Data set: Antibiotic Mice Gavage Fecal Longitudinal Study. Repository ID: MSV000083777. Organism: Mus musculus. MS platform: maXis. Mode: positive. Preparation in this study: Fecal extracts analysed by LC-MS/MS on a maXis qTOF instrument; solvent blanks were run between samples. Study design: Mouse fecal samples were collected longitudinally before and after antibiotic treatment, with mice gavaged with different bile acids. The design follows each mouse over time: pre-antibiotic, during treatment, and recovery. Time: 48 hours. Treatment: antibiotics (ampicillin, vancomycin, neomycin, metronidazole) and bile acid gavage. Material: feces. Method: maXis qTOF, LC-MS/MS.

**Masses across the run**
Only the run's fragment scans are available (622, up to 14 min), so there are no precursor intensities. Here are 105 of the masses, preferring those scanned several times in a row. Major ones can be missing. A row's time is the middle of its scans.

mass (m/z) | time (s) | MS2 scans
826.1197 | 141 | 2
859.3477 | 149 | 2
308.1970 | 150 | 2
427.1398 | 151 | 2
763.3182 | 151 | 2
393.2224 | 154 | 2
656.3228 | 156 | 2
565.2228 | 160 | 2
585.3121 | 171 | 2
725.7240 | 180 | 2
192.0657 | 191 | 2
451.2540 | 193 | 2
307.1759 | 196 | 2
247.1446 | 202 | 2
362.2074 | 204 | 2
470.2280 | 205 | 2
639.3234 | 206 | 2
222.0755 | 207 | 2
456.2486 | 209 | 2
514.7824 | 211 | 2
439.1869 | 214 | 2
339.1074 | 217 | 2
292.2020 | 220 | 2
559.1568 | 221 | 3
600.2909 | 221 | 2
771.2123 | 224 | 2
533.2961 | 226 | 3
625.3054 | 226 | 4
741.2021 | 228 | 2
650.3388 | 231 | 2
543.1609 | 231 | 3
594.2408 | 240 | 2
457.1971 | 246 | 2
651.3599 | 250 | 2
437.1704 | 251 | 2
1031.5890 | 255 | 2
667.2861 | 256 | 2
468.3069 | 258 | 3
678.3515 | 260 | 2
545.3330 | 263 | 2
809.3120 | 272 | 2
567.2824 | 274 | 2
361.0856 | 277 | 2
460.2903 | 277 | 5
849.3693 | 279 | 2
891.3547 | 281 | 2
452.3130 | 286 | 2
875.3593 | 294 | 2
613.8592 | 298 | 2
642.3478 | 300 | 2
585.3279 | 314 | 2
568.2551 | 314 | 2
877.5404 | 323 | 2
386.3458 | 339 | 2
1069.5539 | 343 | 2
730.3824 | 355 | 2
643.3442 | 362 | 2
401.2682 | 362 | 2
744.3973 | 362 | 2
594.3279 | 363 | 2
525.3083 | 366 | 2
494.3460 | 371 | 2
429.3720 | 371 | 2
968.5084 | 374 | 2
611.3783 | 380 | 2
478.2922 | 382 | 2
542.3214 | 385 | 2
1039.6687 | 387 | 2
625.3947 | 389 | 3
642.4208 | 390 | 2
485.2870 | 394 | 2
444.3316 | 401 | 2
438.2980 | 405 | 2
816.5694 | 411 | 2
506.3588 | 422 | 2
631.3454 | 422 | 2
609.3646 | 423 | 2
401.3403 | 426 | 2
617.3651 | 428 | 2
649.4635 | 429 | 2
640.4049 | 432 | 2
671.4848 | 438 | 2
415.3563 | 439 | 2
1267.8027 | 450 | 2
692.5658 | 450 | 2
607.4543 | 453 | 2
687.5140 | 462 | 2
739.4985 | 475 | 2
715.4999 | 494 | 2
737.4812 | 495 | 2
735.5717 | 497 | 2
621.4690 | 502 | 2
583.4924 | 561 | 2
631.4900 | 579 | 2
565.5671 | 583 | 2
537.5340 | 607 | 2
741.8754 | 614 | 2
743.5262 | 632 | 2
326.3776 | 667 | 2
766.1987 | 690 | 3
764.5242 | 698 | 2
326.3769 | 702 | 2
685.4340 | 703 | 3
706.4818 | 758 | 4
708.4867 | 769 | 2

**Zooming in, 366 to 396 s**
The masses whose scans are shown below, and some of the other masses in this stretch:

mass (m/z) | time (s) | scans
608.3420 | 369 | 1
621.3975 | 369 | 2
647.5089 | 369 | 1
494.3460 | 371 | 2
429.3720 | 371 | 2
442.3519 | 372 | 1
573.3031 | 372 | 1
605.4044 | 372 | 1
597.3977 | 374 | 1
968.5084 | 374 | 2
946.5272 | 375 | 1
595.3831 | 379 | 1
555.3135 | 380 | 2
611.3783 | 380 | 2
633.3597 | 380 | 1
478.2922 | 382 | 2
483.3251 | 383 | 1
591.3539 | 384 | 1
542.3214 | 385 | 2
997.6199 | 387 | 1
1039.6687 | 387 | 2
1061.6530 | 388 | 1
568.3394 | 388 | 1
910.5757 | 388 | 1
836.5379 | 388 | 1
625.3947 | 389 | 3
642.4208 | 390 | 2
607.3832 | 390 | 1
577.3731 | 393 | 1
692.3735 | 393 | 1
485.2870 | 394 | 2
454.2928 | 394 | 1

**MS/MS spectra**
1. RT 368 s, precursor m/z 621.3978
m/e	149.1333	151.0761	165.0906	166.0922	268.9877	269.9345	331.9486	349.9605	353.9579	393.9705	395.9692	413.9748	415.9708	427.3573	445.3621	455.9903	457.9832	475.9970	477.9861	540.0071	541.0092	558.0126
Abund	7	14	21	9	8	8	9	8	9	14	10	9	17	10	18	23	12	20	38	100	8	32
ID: Best ion formula, uncertain: C35H57O9+. This scan alone may not settle the call. Much of the strong signal is not assigned to this ion.

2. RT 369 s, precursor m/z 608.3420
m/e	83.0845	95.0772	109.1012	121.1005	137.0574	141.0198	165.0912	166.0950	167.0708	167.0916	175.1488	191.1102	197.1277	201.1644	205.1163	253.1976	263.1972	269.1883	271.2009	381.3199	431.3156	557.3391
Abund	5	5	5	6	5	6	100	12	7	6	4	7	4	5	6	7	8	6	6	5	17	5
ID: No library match. Formula: undetermined. Small ions: 165.0912 C10H13O2+, 121.1005 C9H13+, 109.1012 C8H13+.

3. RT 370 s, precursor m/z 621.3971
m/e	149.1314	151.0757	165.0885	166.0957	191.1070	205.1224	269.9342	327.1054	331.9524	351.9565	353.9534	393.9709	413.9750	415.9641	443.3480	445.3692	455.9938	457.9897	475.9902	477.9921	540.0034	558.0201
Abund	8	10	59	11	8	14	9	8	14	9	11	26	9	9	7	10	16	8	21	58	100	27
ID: Best ion formula, uncertain: C35H57O9+. This scan alone may not settle the call. Much of the strong signal is not assigned to this ion.

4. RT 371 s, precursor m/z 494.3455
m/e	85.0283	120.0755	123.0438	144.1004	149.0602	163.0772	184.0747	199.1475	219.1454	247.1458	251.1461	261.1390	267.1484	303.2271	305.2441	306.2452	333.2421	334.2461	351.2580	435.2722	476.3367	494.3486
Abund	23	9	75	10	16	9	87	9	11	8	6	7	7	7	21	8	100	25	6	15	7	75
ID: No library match. Formula: undetermined. Losses from the precursor: C3H9N to 435.2722. Small ions: 123.0438 C7H7O2+, 85.0283 C4H5O2+.

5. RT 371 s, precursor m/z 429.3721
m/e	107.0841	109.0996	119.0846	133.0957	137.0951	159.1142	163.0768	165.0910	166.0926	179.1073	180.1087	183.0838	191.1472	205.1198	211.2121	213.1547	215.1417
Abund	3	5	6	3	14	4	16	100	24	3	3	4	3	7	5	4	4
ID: Composition C29H49O2+; not identified further. This scan alone may not settle the call. Estimated probability 0.96.
Annotated peaks: 165.0910 C10H13O2+ | 137.0951 C9H13O+ | 119.0846 C9H11+

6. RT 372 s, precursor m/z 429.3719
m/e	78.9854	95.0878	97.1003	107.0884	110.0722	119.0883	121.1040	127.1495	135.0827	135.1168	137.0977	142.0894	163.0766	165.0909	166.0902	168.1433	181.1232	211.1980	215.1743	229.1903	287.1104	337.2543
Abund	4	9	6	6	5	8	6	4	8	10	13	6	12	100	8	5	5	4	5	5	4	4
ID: Best ion formula, uncertain: C29H49O2+. Estimated probability 0.77.
Annotated peaks: 165.0909 C10H13O2+ | 135.1168 C10H15+ | 97.1003 C7H13+

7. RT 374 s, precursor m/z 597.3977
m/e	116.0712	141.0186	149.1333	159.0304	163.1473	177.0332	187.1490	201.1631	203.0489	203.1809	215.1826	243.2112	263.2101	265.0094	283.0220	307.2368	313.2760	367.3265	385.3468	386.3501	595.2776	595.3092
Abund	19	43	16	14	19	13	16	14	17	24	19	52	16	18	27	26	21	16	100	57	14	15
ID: Best ion formula, uncertain: C33H57O9+. This scan alone may not settle the call.

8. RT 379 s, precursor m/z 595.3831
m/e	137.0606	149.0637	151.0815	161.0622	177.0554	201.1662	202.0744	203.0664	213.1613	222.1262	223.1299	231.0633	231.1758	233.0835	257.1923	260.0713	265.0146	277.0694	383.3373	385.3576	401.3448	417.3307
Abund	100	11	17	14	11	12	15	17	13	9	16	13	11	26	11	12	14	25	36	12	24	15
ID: Best ion formula, uncertain: C31H56NaO9+. This spectrum alone may not be enough to confirm it.

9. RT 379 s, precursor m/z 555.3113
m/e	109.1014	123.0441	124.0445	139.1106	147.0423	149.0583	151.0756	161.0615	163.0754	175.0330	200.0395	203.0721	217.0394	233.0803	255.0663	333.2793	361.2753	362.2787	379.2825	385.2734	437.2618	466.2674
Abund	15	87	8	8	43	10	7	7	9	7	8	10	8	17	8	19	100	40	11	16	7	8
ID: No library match. Formula: undetermined. Small ions: 151.0756 C9H11O2+, 123.0441 C7H7O2+, 109.1014 C8H13+.

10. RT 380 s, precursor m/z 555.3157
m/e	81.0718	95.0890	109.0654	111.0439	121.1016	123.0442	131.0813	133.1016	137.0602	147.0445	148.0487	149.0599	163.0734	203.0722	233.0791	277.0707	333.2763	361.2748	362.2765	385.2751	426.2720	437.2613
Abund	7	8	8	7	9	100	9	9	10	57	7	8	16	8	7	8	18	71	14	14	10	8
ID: Best ion formula, uncertain: C29H47O10+. This scan alone may not settle the call. Estimated probability 0.86.
Annotated peaks: 277.0707 C14H13O6+ | 149.0599 C9H9O2+ | 147.0445 C9H7O2+ | 137.0602 C8H9O2+ | 133.1016 C10H13+ | 123.0442 C7H7O2+ | 121.1016 C9H13+ | 111.0439 C6H7O2+ | 109.0654 C7H9O+

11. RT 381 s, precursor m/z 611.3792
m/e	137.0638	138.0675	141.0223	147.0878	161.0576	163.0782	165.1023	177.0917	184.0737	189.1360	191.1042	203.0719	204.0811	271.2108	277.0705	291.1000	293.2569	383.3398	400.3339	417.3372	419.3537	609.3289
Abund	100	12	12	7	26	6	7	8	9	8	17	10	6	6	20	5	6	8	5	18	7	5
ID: Best ion formula, uncertain: C33H55O10+. This scan alone may not settle the call. Much of the strong signal is not assigned to this ion.

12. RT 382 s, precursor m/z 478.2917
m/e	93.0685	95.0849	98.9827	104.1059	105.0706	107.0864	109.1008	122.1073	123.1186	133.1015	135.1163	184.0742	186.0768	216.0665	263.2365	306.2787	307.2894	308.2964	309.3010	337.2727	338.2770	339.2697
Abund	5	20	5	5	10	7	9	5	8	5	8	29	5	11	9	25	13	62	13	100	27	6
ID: Best ion formula, uncertain: C23H45NO7P+.

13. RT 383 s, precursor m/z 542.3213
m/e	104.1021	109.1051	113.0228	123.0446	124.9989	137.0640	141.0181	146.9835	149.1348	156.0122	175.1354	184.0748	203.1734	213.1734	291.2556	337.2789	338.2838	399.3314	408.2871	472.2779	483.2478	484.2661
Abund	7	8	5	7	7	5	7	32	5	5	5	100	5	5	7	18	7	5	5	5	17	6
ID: Best ion formula, uncertain: C26H50NNaO7P+. Estimated probability 0.76. Class: Glycerophospholipids.
Annotated peaks: 483.2478 C23H41NaO7P+ (loss of C3H9N) | 472.2779 C22H44NNaO6P+ (loss of C4H6O) | 184.0748 C12H10NO+ | 146.9835 C4H4O4P+ | 141.0181 C6H5O4+ | 123.0446 C7H7O2+ | 113.0228 C5H5O3+

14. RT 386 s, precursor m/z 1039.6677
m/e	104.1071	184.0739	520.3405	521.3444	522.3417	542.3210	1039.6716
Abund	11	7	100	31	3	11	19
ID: Best ion formula, uncertain: C52H101N2O14P2+. Another ion of the same compound would help confirm this. Much of the strong signal is not assigned to this ion.

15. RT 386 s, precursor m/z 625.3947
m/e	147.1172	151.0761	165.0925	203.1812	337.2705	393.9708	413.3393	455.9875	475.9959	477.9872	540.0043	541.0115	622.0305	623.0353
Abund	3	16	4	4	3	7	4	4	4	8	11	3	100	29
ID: Best ion formula, uncertain: C34H57O10+. This scan alone may not settle the call. Much of the strong signal is not assigned to this ion.

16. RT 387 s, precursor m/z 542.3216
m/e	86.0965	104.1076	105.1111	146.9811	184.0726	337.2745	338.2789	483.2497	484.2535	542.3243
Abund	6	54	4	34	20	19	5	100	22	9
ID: Composition C26H50NNaO7P+; not identified further. Estimated probability 0.99. Class: Glycerophospholipids.
Annotated peaks: 542.3243 precursor | 337.2745 C21H37O3+ | 146.9811 C2H5NaO4P+ | 104.1076 C5H14NO+ | 86.0965 C5H12N+

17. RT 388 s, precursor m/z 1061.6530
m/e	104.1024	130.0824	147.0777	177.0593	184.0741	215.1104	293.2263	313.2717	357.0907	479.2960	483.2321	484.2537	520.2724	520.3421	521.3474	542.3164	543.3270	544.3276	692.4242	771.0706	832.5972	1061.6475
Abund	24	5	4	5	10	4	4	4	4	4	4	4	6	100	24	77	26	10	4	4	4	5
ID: Best ion formula, uncertain: C52H100N2NaO14P2+. This scan alone may not settle the call. Much of the strong signal is not assigned to this ion.

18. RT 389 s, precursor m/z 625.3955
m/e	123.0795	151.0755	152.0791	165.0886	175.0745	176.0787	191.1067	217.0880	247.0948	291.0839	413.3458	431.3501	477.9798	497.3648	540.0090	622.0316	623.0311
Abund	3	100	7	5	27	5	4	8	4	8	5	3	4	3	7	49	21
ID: Likely formula C34H56O10 ([M+H]+, ion C34H57O10+). Estimated probability 0.89. Class: Prenol lipids.
Annotated peaks: 191.1067 C12H15O2+ | 175.0745 C11H11O2+ | 151.0755 C9H11O2+

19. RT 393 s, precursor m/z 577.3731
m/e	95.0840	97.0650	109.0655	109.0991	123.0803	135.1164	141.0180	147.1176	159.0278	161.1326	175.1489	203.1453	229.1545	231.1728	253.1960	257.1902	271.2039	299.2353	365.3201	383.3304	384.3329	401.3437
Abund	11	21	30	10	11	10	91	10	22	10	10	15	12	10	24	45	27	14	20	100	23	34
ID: Likely formula C33H52O8 ([M+H]+, ion C33H53O8+). Estimated probability 0.85. Class: Steroids and steroid derivatives.
Annotated peaks: 383.3304 C27H43O+ (loss of C6H10O7) | 365.3201 C27H41+ | 299.2353 C21H31O+ | 257.1902 C18H25O+ | 161.1326 C12H17+ | 159.0278 C6H7O5+ | 141.0180 C6H5O4+ | 135.1164 C10H15+ | 123.0803 C8H11O+ | 109.0655 C7H9O+ | 97.0650 C6H9O+

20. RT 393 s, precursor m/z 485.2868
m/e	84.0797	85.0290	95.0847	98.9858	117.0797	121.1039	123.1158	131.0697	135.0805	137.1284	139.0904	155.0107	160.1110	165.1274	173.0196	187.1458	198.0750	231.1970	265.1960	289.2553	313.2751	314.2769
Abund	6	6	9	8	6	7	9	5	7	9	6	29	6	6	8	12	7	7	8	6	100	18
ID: Composition C22H46O9P+; not identified further.

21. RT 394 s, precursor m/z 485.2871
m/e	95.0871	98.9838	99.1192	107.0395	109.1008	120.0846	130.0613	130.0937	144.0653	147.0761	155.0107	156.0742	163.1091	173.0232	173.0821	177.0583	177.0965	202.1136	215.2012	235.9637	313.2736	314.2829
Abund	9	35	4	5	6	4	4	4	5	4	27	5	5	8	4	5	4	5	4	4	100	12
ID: A weak lead: LPG 16:0, C22H45O9P, [M+H]+. This scan alone may not settle the call. Estimated probability 0.69.
Annotated peaks: 313.2736 C19H37O3+ (loss of C3H9O6P) | 215.2012 C13H27O2+ | 155.0107 C3H8O5P+ | 109.1008 C8H13+ | 98.9838 H4O4P+

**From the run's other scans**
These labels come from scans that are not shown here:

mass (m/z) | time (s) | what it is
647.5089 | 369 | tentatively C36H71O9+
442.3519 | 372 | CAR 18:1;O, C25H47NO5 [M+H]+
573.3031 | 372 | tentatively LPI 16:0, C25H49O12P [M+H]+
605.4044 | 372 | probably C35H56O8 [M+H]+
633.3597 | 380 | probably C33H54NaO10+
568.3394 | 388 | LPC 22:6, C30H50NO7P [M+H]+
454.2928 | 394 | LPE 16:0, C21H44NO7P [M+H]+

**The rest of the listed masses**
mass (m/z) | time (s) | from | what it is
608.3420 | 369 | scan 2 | no label
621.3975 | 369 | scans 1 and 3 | tentatively C35H57O9+ (the spectrum may be mixed)
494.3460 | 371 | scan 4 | no label
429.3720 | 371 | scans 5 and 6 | probably C29H49O2+
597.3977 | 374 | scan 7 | tentatively C33H57O9+
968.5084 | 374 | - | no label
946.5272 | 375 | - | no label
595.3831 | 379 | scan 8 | tentatively C31H56NaO9+
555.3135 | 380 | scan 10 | tentatively C29H47O10+
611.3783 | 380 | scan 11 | tentatively C33H55O10+ (the spectrum may be mixed)
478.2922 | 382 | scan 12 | tentatively C23H45NO7P+
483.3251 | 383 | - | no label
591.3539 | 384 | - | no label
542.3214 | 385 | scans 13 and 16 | tentatively C26H50NNaO7P+
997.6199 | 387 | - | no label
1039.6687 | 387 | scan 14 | tentatively C52H101N2O14P2+ (the spectrum may be mixed)
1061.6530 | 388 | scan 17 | tentatively C52H100N2NaO14P2+ (the spectrum may be mixed)
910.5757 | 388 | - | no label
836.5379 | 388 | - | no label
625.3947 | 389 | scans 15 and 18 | probably C34H56O10 [M+H]+
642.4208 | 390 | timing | probably [M+NH4]+ of the molecule that gives 625.3947 (C34H56O10)
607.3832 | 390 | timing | probably [M+H-H2O]+ of the molecule that gives 625.3947 (C34H56O10)
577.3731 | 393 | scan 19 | probably C33H52O8 [M+H]+
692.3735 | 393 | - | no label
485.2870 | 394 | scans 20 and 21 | tentatively LPG 16:0, C22H45O9P [M+H]+

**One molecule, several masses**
- At 389 s, 3 masses probably come from one molecule, C34H56O10: 625.3947 [M+H]+, 642.4208 [M+NH4]+ and 607.3832 [M+H-H2O]+.